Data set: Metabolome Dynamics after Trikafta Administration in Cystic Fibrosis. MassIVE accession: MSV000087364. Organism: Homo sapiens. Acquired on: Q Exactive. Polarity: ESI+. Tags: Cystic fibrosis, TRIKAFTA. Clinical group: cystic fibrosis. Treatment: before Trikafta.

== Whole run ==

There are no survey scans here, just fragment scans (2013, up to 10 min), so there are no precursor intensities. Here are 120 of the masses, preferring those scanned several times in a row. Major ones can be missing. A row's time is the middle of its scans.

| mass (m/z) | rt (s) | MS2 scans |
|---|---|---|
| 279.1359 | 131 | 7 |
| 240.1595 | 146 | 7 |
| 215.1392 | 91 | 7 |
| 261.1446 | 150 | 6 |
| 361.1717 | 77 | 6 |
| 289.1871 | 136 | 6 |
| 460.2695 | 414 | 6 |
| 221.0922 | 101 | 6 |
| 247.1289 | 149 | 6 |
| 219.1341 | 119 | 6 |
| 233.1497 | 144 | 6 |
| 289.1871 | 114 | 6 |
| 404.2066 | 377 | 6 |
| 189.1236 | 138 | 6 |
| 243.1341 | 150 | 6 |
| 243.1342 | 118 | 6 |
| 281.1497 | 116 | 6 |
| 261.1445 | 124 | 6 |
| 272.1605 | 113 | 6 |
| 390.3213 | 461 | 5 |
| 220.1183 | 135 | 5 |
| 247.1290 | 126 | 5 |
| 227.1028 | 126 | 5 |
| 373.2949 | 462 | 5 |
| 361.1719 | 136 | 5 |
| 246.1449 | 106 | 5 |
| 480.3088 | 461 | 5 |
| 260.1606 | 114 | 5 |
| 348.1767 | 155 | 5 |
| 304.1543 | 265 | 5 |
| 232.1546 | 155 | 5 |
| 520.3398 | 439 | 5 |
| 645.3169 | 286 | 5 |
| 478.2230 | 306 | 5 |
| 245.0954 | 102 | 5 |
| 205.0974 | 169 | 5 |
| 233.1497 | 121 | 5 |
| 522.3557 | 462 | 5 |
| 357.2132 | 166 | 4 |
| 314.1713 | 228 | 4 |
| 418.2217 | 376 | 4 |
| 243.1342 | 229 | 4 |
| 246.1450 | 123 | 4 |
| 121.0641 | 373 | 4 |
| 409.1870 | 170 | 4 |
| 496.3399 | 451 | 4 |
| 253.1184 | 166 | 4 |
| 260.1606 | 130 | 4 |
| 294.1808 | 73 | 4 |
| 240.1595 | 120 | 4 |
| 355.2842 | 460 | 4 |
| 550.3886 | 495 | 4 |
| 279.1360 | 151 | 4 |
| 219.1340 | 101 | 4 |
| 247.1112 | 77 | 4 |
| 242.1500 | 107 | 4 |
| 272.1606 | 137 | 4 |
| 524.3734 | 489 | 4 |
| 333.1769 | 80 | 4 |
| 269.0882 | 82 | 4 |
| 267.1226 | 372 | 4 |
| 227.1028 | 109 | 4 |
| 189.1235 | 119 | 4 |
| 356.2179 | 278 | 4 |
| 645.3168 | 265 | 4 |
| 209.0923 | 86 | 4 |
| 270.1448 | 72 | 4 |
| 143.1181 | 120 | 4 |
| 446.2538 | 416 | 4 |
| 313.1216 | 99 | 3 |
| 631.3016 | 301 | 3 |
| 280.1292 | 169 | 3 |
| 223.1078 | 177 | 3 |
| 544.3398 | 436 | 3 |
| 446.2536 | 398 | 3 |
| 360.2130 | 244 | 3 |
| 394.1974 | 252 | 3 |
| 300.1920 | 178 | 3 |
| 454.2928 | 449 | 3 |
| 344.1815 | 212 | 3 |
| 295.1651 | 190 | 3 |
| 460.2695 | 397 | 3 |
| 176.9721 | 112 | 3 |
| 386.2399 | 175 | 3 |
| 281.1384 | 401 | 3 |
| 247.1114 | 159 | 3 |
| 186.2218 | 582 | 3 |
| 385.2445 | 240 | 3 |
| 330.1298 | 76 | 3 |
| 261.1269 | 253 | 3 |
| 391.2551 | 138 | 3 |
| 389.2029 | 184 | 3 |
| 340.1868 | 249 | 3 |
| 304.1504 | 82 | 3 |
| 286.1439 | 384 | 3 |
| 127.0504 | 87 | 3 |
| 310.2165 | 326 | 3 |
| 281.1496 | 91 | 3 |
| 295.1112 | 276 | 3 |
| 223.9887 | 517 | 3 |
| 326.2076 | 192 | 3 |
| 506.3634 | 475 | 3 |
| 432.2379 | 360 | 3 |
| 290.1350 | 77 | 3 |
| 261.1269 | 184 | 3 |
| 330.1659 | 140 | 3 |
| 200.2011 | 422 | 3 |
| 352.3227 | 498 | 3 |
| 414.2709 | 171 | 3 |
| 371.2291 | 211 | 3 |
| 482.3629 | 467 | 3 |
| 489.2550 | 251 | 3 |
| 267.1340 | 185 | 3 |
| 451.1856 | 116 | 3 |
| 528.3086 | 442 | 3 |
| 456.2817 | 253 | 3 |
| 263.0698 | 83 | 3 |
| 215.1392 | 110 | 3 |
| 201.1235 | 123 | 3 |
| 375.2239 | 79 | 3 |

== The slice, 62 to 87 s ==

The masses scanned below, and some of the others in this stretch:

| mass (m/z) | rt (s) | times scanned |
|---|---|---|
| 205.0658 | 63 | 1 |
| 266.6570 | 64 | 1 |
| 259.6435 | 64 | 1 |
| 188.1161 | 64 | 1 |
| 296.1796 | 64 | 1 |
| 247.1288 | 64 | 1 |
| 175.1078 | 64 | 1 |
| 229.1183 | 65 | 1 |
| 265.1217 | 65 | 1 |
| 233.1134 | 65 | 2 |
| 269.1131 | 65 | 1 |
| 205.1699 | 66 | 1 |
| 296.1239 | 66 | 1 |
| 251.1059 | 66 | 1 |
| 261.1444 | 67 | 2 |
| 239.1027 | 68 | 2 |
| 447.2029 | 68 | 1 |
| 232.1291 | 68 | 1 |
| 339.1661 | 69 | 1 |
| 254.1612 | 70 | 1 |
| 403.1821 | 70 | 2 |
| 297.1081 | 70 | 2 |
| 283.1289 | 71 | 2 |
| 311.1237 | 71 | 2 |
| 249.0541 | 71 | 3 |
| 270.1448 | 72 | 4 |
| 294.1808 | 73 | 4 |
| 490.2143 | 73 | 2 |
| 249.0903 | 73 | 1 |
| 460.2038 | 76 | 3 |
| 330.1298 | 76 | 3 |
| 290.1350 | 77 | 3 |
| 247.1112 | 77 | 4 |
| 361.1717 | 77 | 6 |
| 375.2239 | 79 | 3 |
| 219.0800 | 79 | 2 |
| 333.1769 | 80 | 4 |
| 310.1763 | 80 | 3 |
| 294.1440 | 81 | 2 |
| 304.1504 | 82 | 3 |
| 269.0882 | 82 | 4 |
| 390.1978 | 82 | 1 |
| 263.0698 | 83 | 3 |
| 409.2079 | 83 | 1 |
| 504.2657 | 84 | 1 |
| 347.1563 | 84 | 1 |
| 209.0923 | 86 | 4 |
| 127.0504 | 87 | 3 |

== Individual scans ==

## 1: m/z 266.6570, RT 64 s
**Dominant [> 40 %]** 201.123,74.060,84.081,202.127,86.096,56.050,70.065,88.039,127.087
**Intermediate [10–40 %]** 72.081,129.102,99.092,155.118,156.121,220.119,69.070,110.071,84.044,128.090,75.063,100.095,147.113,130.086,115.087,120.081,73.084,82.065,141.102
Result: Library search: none. Formula: undetermined. Fragments with one fitting formula: 56.050 C3H6N+.

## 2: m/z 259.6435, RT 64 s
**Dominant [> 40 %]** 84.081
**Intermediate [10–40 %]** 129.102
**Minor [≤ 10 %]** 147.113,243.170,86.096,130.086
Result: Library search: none. Formula: undetermined.

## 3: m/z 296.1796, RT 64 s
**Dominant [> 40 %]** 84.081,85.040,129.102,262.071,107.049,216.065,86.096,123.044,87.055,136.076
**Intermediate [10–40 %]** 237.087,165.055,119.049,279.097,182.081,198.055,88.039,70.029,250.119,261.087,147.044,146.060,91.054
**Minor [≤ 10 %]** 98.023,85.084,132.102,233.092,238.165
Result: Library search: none. Formula: undetermined. Fragments with one fitting formula: 136.076 C8H10NO+, 129.102 C6H13N2O+, 107.049 C7H7O+, 91.054 C7H7+, 88.039 C3H6NO2+, 87.055 C3H7N2O+, 86.096 C5H12N+, 85.040 C3H5N2O+, 84.081 C5H10N+, 70.029 C3H4NO+. Possible markers: 136.076 (tyrosine immonium), 86.096 (leucine or isoleucine immonium), 84.081 (lysine or pipecolate immonium).

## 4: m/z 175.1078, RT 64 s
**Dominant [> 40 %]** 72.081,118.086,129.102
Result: Composition C7H15N2O3+; not identified further. Confidence 1.00. Likely class: Carboxylic acids and derivatives. May be an in-source fragment.
Annotated peaks: 72.081: C4H10N+ loss of C3H5NO3; 118.086: C5H12NO2+ loss of C2H3NO; 129.102: C6H13N2O+ loss of CH2O2

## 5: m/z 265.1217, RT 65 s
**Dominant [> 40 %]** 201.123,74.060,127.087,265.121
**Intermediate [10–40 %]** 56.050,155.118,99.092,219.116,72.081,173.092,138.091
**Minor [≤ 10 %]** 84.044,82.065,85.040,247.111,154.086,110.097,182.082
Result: Ion C10H21N2O4S+, likely [M+H]+ of C10H20N2O4S; structure open. Confidence 0.97. Likely class: Carboxylic acids and derivatives.
Possible structures for C10H20N2O4S [M+H]+ (probability): 19% CC(C)C(NC(=O)C(N)CCS(C)=O)C(=O)O (in silico); 81% none of these
Annotated peaks: 56.050: C3H6N+; 72.081: C4H10N+ loss of C6H11NO4S; 74.060: C3H8NO+ loss of C7H13NO3S; 82.065: C5H8N+ loss of C5H13NO4S; 84.044: C4H6NO+ loss of C6H15NO3S; 85.040: C3H5N2O+ loss of C7H16O3S; 99.092: C5H11N2+ loss of C5H10O4S; 110.097: C7H12N+ loss of C3H9NO4S; 127.087: C6H11N2O+ loss of C4H10O3S; 138.091: C8H12NO+; 154.086: C8H12NO2+; 155.118: C8H15N2O+ loss of C2H6O3S; 173.092: C7H13N2O3+ loss of C3H8OS; 182.082: C9H12NO3+; 201.123: C9H17N2O3+ loss of CH4OS; 219.116: C9H19N2O2S+ loss of CH2O2; 247.111: C10H19N2O3S+ loss of H2O; 265.121: C10H21N2O4S+ precursor

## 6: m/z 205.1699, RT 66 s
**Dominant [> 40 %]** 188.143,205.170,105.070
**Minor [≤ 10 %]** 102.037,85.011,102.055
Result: Ion C13H21N2+, likely [M+H]+ of C13H20N2; structure open. Confidence 0.95. Likely class: Benzene and substituted derivatives.
Possible structures for C13H20N2 [M+H]+ (probability): 10% 1-(2-phenylethyl)piperidin-4-amine, NC1CCN(CCc2ccccc2)CC1; 9% 3-methyl-1-(2-phenylethyl)pyrrolidin-3-amine, CC1(N)CCN(CCc2ccccc2)C1; 4% [1-(2-phenylethyl)pyrrolidin-3-yl]methanamine, NCC1CCN(CCc2ccccc2)C1; 77% none of these
Annotated peaks: 105.070: C8H9+ loss of C5H12N2; 188.143: C13H18N+ loss of NH3; 205.170: C13H21N2+ precursor

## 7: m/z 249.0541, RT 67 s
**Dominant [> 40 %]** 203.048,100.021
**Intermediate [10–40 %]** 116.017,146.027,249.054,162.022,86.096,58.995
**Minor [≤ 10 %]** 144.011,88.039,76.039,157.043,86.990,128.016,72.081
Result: Ion C8H13N2O5S+, likely [M+H]+ of C8H12N2O5S; structure open. Confidence 0.98. Likely class: Carboxylic acids and derivatives.
Possible structures for C8H12N2O5S [M+H]+ (probability): 17% CC1(C(=O)O)NC(C(=O)NCC(=O)O)CS1 (in silico); 3% O=C(O)CNC(=O)C1CSCC(C(=O)O)N1 (in silico); 80% none of these
Annotated peaks: 58.995: C2H3S+ loss of C6H10N2O5; 72.081: C4H10N+ loss of C4H3NO5S; 76.039: C2H6NO2+ loss of C6H7NO3S; 86.096: C5H12N+ loss of C3HNO5S; 86.990: C3H3OS+ loss of C5H10N2O4; 88.039: C3H6NO2+ loss of C5H7NO3S; 100.021: C4H6NS+ loss of C4H7NO5; 116.017: C4H6NOS+ loss of C4H7NO4; 128.016: C5H6NOS+ loss of C3H7NO4; 144.011: C5H6NO2S+ loss of C3H7NO3; 146.027: C5H8NO2S+ loss of C3H5NO3; 157.043: C6H9N2OS+ loss of C2H4O4; 162.022: C5H8NO3S+ loss of C3H5NO2; 203.048: C7H11N2O3S+ loss of CH2O2; 249.054: C8H13N2O5S+ precursor

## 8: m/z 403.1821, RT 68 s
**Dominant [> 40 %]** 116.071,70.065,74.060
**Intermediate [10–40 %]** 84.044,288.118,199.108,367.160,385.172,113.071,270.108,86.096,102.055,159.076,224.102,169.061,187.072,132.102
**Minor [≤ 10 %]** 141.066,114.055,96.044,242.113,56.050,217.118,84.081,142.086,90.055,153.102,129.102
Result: Ion C16H27N4O8+, likely [M+H]+ of C16H26N4O8; structure open. Confidence 1.00.
Possible structures for C16H26N4O8 [M+H]+ (probability): 18% CC(O)C(NC(=O)CNC(=O)C(N)CCC(=O)O)C(=O)N1CCCC1C(=O)O (in silico); 82% none of these
Annotated peaks: 56.050: C3H6N+; 70.065: C4H8N+; 74.060: C3H8NO+; 84.044: C4H6NO+; 84.081: C5H10N+; 86.096: C5H12N+; 90.055: C3H8NO2+; 96.044: C5H6NO+; 102.055: C4H8NO2+; 113.071: C5H9N2O+; 114.055: C5H8NO2+; 116.071: C5H10NO2+; 129.102: C6H13N2O+; 132.102: C6H14NO2+; 141.066: C6H9N2O2+; 142.086: C7H12NO2+; 153.102: C8H13N2O+; 159.076: C6H11N2O3+; 169.061: C7H9N2O3+; 187.072: C7H11N2O4+; 199.108: C9H15N2O3+; 217.118: C9H17N2O4+ loss of C7H10N2O4; 224.102: C10H14N3O3+ loss of C6H13NO5; 242.113: C10H16N3O4+ loss of C6H11NO4; 270.108: C11H16N3O5+ loss of C5H11NO3; 288.118: C11H18N3O6+ loss of C5H9NO2; 367.160: C16H23N4O6+ loss of 2 H2O; 385.172: C16H25N4O7+ loss of H2O

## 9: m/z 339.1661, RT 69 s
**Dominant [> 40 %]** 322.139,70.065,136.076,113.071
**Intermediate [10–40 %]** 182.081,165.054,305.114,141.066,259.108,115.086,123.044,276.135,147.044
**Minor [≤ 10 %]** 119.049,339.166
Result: Ion C15H23N4O5+, likely [M+H]+ of C15H22N4O5; structure open. Confidence 0.98. Likely class: Carboxylic acids and derivatives.
Possible structures for C15H22N4O5 [M+H]+ (probability): 21% NC(=O)NCCCC(N)C(=O)NC(Cc1ccc(O)cc1)C(=O)O (in silico); 79% none of these
Annotated peaks: 70.065: C4H8N+; 113.071: C5H9N2O+; 115.086: C5H11N2O+; 119.049: C8H7O+; 123.044: C7H7O2+; 136.076: C8H10NO+; 141.066: C6H9N2O2+ loss of C9H14N2O3; 147.044: C9H7O2+ loss of C6H16N4O3; 165.054: C9H9O3+ loss of C6H14N4O2; 182.081: C9H12NO3+ loss of C6H11N3O2; 259.108: C14H15N2O3+; 276.135: C14H18N3O3+ loss of CH5NO2; 322.139: C15H20N3O5+ loss of NH3; 339.166: C15H23N4O5+ precursor

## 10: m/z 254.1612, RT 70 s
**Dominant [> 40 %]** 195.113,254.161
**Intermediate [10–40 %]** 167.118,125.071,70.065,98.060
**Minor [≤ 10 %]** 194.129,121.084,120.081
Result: Composition C11H20N5O2+; not identified further. Confidence 1.00. Likely class: Carboxylic acids and derivatives.
Annotated peaks: 70.065: C4H8N+ loss of C7H12N4O2; 98.060: C5H8NO+ loss of C6H12N4O; 120.081: C8H10N+ loss of C3H10N4O2; 125.071: C6H9N2O+ loss of C5H11N3O; 167.118: C9H15N2O+ loss of C2H5N3O; 194.129: C10H16N3O+ loss of CH4N2O; 195.113: C10H15N2O2+ loss of CH5N3; 254.161: C11H20N5O2+ precursor

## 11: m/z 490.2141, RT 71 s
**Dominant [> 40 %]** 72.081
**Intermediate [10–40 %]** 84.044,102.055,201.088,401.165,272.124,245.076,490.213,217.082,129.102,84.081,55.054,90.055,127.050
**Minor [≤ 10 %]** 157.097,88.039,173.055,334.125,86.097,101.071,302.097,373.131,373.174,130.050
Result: Ion C19H32N5O10+, likely [M+H]+ of C19H31N5O10; structure open. Confidence 0.99. Likely class: Polypeptides.
Possible structures for C19H31N5O10 [M+H]+ (probability): 21% CC(NC(=O)C(CCC(=O)O)NC(=O)C(CC(=O)O)NC(=O)CNC(=O)C(N)C(C)C)C(=O)O (in silico); 79% none of these
Annotated peaks: 55.054: C4H7+; 72.081: C4H10N+; 84.044: C4H6NO+; 84.081: C5H10N+; 86.097: C5H12N+; 88.039: C3H6NO2+; 90.055: C3H8NO2+; 101.071: C4H9N2O+; 102.055: C4H8NO2+; 127.050: C5H7N2O2+; 129.102: C6H13N2O+; 130.050: C5H8NO3+; 157.097: C7H13N2O2+; 173.055: C6H9N2O4+; 201.088: C8H13N2O4+; 217.082: C8H13N2O5+; 245.076: C9H13N2O6+; 272.124: C11H18N3O5+; 334.125: C12H20N3O8+ loss of C7H12N2O2; 401.165: C16H25N4O8+ loss of C3H7NO2; 490.213: C19H32N5O10+ precursor

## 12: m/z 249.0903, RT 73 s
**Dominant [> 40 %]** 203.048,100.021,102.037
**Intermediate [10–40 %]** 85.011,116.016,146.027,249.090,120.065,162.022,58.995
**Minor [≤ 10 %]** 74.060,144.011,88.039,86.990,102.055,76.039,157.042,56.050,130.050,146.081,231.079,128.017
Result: Ion C9H17N2O4S+, likely [M+H]+ of C9H16N2O4S; structure open. Confidence 0.98. Likely class: Carboxylic acids and derivatives.
Possible structures for C9H16N2O4S [M+H]+ (probability): 17% CC1NC(C(=O)NC(C(=O)O)C(C)O)CS1 (in silico); 83% none of these
Annotated peaks: 56.050: C3H6N+ loss of C6H11NO4S; 58.995: C2H3S+ loss of C7H14N2O4; 74.060: C3H8NO+ loss of C6H9NO3S; 76.039: C2H6NO2+ loss of C7H11NO2S; 85.011: C4H5S+ loss of C5H12N2O4; 86.990: C3H3OS+ loss of C6H14N2O3; 88.039: C3H6NO2+ loss of C6H11NO2S; 100.021: C4H6NS+ loss of C5H11NO4; 102.037: C4H8NS+ loss of C5H9NO4; 102.055: C4H8NO2+ loss of C5H9NO2S; 116.016: C4H6NOS+ loss of C5H11NO3; 120.065: C4H10NO3+ loss of C5H7NOS; 128.017: C5H6NOS+ loss of C4H11NO3; 130.050: C5H8NO3+ loss of C4H9NOS; 144.011: C5H6NO2S+ loss of C4H11NO2; 146.027: C5H8NO2S+ loss of C4H9NO2; 146.081: C6H12NO3+ loss of C3H5NOS; 157.042: C6H9N2OS+ loss of C3H8O3; 162.022: C5H8NO3S+ loss of C4H9NO; 203.048: C7H11N2O3S+ loss of C2H6O; 231.079: C9H15N2O3S+ loss of H2O; 249.090: C9H17N2O4S+ precursor

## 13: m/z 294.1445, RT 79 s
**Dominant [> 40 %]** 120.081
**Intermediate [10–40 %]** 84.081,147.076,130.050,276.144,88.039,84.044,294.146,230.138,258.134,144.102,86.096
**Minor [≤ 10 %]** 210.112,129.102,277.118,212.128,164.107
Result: [M+H]+ of C14H19N3O4; a weak lead is Phe-Gln, NC(=O)CCC(NC(=O)C(N)Cc1ccccc1)C(=O)O or something close to it. Confidence 0.61. Likely class: Carboxylic acids and derivatives.
Annotated peaks: 84.044: C4H6NO+; 84.081: C5H10N+; 86.096: C5H12N+; 88.039: C3H6NO2+; 120.081: C8H10N+ loss of C6H10N2O4; 129.102: C6H13N2O+ loss of C8H7NO3; 130.050: C5H8NO3+ loss of C9H12N2O; 144.102: C7H14NO2+ loss of C7H6N2O2; 147.076: C5H11N2O3+ loss of C9H9NO; 164.107: C10H14NO+ loss of C4H6N2O3; 210.112: C11H16NO3+ loss of C3H4N2O; 212.128: C11H18NO3+ loss of C3H2N2O; 277.118: C14H17N2O4+ loss of NH3; 294.146: C14H20N3O4+ precursor

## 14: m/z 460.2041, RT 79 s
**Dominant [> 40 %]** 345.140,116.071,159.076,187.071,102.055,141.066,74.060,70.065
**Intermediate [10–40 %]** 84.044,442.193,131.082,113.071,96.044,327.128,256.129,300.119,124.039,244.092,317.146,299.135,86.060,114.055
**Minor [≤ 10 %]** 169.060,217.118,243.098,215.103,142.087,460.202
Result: Ion C18H30N5O9+, likely [M+H]+ of C18H29N5O9; structure open. Confidence 0.99. Likely class: Polypeptides.
Possible structures for C18H29N5O9 [M+H]+ (probability): 12% CC(O)C(NC(=O)CNC(=O)C(CCC(=O)O)NC(=O)CN)C(=O)N1CCCC1C(=O)O (in silico); 88% none of these
Annotated peaks: 70.065: C4H8N+; 74.060: C3H8NO+; 84.044: C4H6NO+; 86.060: C4H8NO+; 96.044: C5H6NO+; 102.055: C4H8NO2+; 113.071: C5H9N2O+; 114.055: C5H8NO2+; 116.071: C5H10NO2+; 124.039: C6H6NO2+; 131.082: C5H11N2O2+; 141.066: C6H9N2O2+; 142.087: C7H12NO2+; 159.076: C6H11N2O3+; 169.060: C7H9N2O3+; 187.071: C7H11N2O4+; 215.103: C9H15N2O4+; 217.118: C9H17N2O4+; 243.098: C10H15N2O5+; 244.092: C9H14N3O5+; 256.129: C11H18N3O4+; 299.135: C12H19N4O5+ loss of C6H11NO4; 300.119: C12H18N3O6+ loss of C6H12N2O3; 317.146: C12H21N4O6+ loss of C6H9NO3; 345.140: C13H21N4O7+ loss of C5H9NO2; 442.193: C18H28N5O8+ loss of H2O; 460.202: C18H30N5O9+ precursor

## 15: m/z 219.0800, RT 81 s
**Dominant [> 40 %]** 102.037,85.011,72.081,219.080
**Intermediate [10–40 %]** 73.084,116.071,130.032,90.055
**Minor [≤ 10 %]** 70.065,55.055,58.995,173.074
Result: Composition C8H15N2O3S+; not identified further. Confidence 0.99. Likely class: Carboxylic acids and derivatives.
Annotated peaks: 55.055: C4H7+ loss of C4H8N2O3S; 58.995: C2H3S+ loss of C6H12N2O3; 70.065: C4H8N+ loss of C4H7NO3S; 72.081: C4H10N+ loss of C4H5NO3S; 85.011: C4H5S+ loss of C4H10N2O3; 90.055: C3H8NO2+ loss of C5H7NOS; 102.037: C4H8NS+ loss of C4H7NO3; 116.071: C5H10NO2+ loss of C3H5NOS; 130.032: C5H8NOS+ loss of C3H7NO2; 173.074: C7H13N2OS+ loss of CH2O2; 219.080: C8H15N2O3S+ precursor

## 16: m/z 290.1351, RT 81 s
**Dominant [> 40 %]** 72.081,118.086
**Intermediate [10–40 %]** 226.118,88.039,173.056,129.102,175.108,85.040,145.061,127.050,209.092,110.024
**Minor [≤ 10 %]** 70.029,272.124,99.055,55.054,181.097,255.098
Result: Ion C11H20N3O6+, likely [M+H]+ of C11H19N3O6; structure open. Confidence 1.00. Likely class: Polypeptides.
Possible structures for C11H19N3O6 [M+H]+ (probability): 43% Asp-Gly-Val, CC(C)C(NC(=O)CNC(=O)C(N)CC(=O)O)C(=O)O; 57% none of these
Annotated peaks: 55.054: C4H7+; 70.029: C3H4NO+; 72.081: C4H10N+; 85.040: C3H5N2O+; 88.039: C3H6NO2+; 99.055: C4H7N2O+ loss of C7H13NO5; 110.024: C5H4NO2+ loss of C6H16N2O4; 118.086: C5H12NO2+ loss of C6H8N2O4; 127.050: C5H7N2O2+ loss of C6H13NO4; 129.102: C6H13N2O+ loss of C5H7NO5; 145.061: C5H9N2O3+ loss of C6H11NO3; 173.056: C6H9N2O4+ loss of C5H11NO2; 175.108: C7H15N2O3+ loss of C4H5NO3; 181.097: C9H13N2O2+ loss of C2H7NO4; 209.092: C10H13N2O3+; 226.118: C10H16N3O3+ loss of CH2O2 + H2O; 255.098: C11H15N2O5+ loss of H2O + NH3; 272.124: C11H18N3O5+ loss of H2O

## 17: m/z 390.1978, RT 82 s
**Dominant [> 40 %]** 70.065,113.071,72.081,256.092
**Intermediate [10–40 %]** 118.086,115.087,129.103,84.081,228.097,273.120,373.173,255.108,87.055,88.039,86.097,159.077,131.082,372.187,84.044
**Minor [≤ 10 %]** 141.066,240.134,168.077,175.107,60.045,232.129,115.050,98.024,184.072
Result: Ion C15H28N5O7+, likely [M+H]+ of C15H27N5O7; structure open. Confidence 0.99. Likely class: Carboxylic acids and derivatives.
Possible structures for C15H27N5O7 [M+H]+ (probability): 12% CC(C)C(NC(=O)C(CCCNC(N)=O)NC(=O)C(N)CC(=O)O)C(=O)O (in silico); 88% none of these
Annotated peaks: 60.045: C2H6NO+; 70.065: C4H8N+; 72.081: C4H10N+; 84.044: C4H6NO+; 84.081: C5H10N+; 86.097: C5H12N+; 87.055: C3H7N2O+; 88.039: C3H6NO2+; 98.024: C4H4NO2+; 113.071: C5H9N2O+; 115.050: C4H7N2O2+; 115.087: C5H11N2O+; 118.086: C5H12NO2+; 129.103: C6H13N2O+; 131.082: C5H11N2O2+; 141.066: C6H9N2O2+; 159.077: C6H11N2O3+; 168.077: C7H10N3O2+; 175.107: C7H15N2O3+; 184.072: C7H10N3O3+; 228.097: C9H14N3O4+ loss of C6H14N2O3; 232.129: C9H18N3O4+ loss of C6H10N2O3; 240.134: C11H18N3O3+ loss of C4H10N2O4; 255.108: C10H15N4O4+ loss of C5H13NO3; 273.120: C10H17N4O5+ loss of C5H11NO2; 372.187: C15H26N5O6+ loss of H2O; 373.173: C15H25N4O7+ loss of NH3

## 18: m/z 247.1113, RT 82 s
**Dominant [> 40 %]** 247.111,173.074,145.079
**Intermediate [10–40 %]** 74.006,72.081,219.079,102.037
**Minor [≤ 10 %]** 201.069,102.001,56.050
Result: Tentative composition C10H19N2O3S+. Confidence 0.66. Likely class: Carboxylic acids and derivatives.
Annotated peaks: 56.050: C3H6N+ loss of C7H13NO3S; 72.081: C4H10N+ loss of C6H9NO3S; 74.006: C2H4NS+ loss of C8H15NO3; 102.001: C3H4NOS+ loss of C7H15NO2; 102.037: C4H8NS+ loss of C6H11NO3; 145.079: C6H13N2S+ loss of C4H6O3; 173.074: C7H13N2OS+ loss of C3H6O2; 201.069: C8H13N2O2S+ loss of C2H6O; 219.079: C8H15N2O3S+ loss of C2H4; 247.111: C10H19N2O3S+ precursor

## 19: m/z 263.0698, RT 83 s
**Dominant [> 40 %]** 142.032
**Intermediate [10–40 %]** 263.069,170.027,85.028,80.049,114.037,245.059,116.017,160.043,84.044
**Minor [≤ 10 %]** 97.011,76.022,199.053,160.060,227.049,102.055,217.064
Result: Composition C9H15N2O5S+; not identified further. Confidence 0.99. Likely class: Carboxylic acids and derivatives.
Possible structures for C9H16N2O6S [M+H-H2O]+ (probability): 16% O=C(O)CCC(O)NC(CS)C(=O)NCC(=O)O (in silico); 84% none of these
Annotated peaks: 76.022: C2H6NS+ loss of C7H9NO5; 80.049: C5H6N+ loss of C4H9NO5S; 84.044: C4H6NO+ loss of C5H9NO4S; 85.028: C4H5O2+ loss of C5H10N2O3S; 97.011: C5H5S+ loss of C4H10N2O5; 102.055: C4H8NO2+ loss of C5H7NO3S; 114.037: C5H8NS+ loss of C4H7NO5; 116.017: C4H6NOS+ loss of C5H9NO4; 142.032: C6H8NOS+ loss of C3H7NO4; 160.043: C6H10NO2S+ loss of C3H5NO3; 160.060: C6H10NO4+ loss of C3H5NOS; 170.027: C7H8NO2S+ loss of C2H7NO3; 199.053: C8H11N2O2S+ loss of CH2O2 + H2O; 217.064: C8H13N2O3S+ loss of CH2O2; 227.049: C9H11N2O3S+ loss of 2 H2O; 245.059: C9H13N2O4S+ loss of H2O; 263.069: C9H15N2O5S+ precursor

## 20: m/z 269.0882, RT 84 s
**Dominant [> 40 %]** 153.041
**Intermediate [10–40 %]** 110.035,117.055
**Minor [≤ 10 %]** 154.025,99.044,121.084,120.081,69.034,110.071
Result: Ion C10H13N4O5+, likely [M+H]+ of C10H12N4O5; structure open. Confidence 0.98. Likely class: Purine nucleosides.
Possible structures for C10H12N4O5 [M+H]+ (probability): 6% O=c1[nH]c(=O)c2ncn(C3CC(O)C(CO)O3)c2[nH]1; 4% xanthosine, O=c1nc(O)c2c(ncn2C2CC(O)C(CO)O2)[nH]1; 90% none of these
Annotated peaks: 69.034: C4H5O+; 99.044: C5H7O2+ loss of C5H6N4O3; 110.035: C4H4N3O+ loss of C6H9NO4; 110.071: C5H8N3+ loss of C5H5NO5; 117.055: C5H9O3+ loss of C5H4N4O2; 120.081: C8H10N+ loss of C2H3N3O5; 153.041: C5H5N4O2+ loss of C5H8O3; 154.025: C5H4N3O3+ loss of C5H9NO2

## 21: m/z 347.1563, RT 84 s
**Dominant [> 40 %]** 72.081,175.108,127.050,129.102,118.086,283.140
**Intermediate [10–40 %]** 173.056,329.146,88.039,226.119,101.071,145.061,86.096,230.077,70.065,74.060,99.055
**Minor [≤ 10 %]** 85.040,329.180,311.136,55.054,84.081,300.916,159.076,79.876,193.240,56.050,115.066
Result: Ion C13H23N4O7+, likely [M+H]+ of C13H22N4O7; structure open. Confidence 0.96.
Possible structures for C13H22N4O7 [M+H]+ (probability): 17% CC(C)C(NC(=O)CNC(=O)C(CC(=O)O)NC(=O)CN)C(=O)O (in silico); 83% none of these
Annotated peaks: 55.054: C4H7+; 56.050: C3H6N+; 70.065: C4H8N+; 72.081: C4H10N+; 74.060: C3H8NO+; 84.081: C5H10N+; 85.040: C3H5N2O+; 86.096: C5H12N+; 88.039: C3H6NO2+; 99.055: C4H7N2O+; 101.071: C4H9N2O+; 118.086: C5H12NO2+; 127.050: C5H7N2O2+; 129.102: C6H13N2O+; 145.061: C5H9N2O3+; 159.076: C6H11N2O3+ loss of C7H12N2O4; 173.056: C6H9N2O4+ loss of C7H14N2O3; 175.108: C7H15N2O3+ loss of C6H8N2O4; 226.119: C10H16N3O3+ loss of C3H7NO4; 230.077: C8H12N3O5+ loss of C5H11NO2; 283.140: C12H19N4O4+ loss of CH2O2 + H2O; 311.136: C13H19N4O5+ loss of 2 H2O; 329.146: C13H21N4O6+ loss of H2O

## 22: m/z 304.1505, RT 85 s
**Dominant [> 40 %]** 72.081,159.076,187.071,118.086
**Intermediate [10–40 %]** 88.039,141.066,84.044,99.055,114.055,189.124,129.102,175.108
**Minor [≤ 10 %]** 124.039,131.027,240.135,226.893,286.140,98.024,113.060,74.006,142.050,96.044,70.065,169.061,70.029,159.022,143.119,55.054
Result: Ion C12H22N3O6+, likely [M+H]+ of C12H21N3O6; structure open. Confidence 1.00.
Possible structures for C12H21N3O6 [M+H]+ (probability): 26% Asp-Ala-Val, CC(NC(=O)C(N)CC(=O)O)C(=O)NC(C(=O)O)C(C)C; 74% none of these
Annotated peaks: 55.054: C4H7+; 70.029: C3H4NO+; 70.065: C4H8N+; 72.081: C4H10N+; 84.044: C4H6NO+; 88.039: C3H6NO2+; 96.044: C5H6NO+; 98.024: C4H4NO2+; 99.055: C4H7N2O+; 113.060: C6H9O2+ loss of C6H13N3O4; 114.055: C5H8NO2+ loss of C7H14N2O4; 118.086: C5H12NO2+ loss of C7H10N2O4; 124.039: C6H6NO2+ loss of C6H16N2O4; 129.102: C6H13N2O+ loss of C6H9NO5; 141.066: C6H9N2O2+ loss of C6H13NO4; 142.050: C6H8NO3+ loss of C6H14N2O3; 143.119: C7H15N2O+ loss of C5H7NO5; 159.076: C6H11N2O3+ loss of C6H11NO3; 169.061: C7H9N2O3+ loss of C5H13NO3; 175.108: C7H15N2O3+ loss of C5H7NO3; 187.071: C7H11N2O4+ loss of C5H11NO2; 189.124: C8H17N2O3+ loss of C4H5NO3; 240.135: C11H18N3O3+ loss of CH2O2 + H2O; 286.140: C12H20N3O5+ loss of H2O

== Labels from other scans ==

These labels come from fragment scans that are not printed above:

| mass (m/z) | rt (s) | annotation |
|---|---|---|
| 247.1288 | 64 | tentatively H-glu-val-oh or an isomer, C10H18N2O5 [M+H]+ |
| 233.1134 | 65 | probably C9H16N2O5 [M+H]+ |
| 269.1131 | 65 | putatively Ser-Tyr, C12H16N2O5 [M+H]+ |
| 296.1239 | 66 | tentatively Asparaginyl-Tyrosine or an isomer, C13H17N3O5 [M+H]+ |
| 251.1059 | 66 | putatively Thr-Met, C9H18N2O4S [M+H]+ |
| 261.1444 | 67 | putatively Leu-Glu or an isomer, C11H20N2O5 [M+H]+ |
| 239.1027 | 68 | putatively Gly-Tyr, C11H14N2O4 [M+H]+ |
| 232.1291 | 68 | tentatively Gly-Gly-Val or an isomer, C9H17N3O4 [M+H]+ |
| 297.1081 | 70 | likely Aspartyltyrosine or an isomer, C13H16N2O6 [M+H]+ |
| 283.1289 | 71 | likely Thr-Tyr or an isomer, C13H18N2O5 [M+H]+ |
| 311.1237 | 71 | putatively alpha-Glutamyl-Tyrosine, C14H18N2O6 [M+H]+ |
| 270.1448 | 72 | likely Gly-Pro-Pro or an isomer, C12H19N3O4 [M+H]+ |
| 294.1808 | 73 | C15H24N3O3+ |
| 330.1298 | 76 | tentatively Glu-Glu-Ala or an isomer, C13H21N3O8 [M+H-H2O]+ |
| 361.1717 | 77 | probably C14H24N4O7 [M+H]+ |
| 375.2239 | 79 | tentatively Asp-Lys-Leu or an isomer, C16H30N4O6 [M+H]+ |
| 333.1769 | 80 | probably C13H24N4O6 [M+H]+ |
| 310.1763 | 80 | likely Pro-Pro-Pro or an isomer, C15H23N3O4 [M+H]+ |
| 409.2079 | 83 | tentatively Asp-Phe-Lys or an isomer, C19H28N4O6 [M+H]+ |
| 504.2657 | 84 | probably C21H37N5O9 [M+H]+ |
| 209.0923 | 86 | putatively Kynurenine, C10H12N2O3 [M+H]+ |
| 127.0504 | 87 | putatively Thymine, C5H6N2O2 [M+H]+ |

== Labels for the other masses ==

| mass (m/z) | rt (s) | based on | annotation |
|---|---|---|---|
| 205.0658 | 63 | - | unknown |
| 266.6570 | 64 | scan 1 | unknown |
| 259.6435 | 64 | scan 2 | unknown |
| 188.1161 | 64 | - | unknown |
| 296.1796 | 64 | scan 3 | unknown |
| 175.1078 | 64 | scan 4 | C7H15N2O3+ |
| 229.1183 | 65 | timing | probably [M+H-H2O]+ of the molecule that gives 247.1288 (tentatively H-glu-val-oh or an isomer) |
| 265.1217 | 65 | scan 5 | probably C10H20N2O4S [M+H]+ |
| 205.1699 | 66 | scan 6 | probably C13H20N2 [M+H]+ |
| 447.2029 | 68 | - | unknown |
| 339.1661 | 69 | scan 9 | probably C15H22N4O5 [M+H]+ |
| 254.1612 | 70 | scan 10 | C11H20N5O2+ |
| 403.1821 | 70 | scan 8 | probably C16H26N4O8 [M+H]+ |
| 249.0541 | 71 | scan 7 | probably C8H12N2O5S [M+H]+ |
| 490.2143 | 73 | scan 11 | probably C19H31N5O10 [M+H]+ |
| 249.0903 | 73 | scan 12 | probably C9H16N2O4S [M+H]+ |
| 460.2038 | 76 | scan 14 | probably C18H29N5O9 [M+H]+ |
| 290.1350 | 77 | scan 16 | probably C11H19N3O6 [M+H]+ |
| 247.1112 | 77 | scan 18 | tentatively C10H19N2O3S+ |
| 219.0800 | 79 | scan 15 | C8H15N2O3S+ |
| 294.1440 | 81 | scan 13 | tentatively Phe-Gln or an isomer, C14H19N3O4 [M+H]+ |
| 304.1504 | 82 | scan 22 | probably C12H21N3O6 [M+H]+ |
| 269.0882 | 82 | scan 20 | probably C10H12N4O5 [M+H]+ |
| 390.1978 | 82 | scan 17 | probably C15H27N5O7 [M+H]+ |
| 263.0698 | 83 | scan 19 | C9H15N2O5S+ |
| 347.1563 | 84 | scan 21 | probably C13H22N4O7 [M+H]+ |

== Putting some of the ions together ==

- At 64 s, 2 masses probably come from one molecule, tentatively H-glu-val-oh or an isomer (C10H18N2O5): 247.1288 [M+H]+ and 229.1183 [M+H-H2O]+.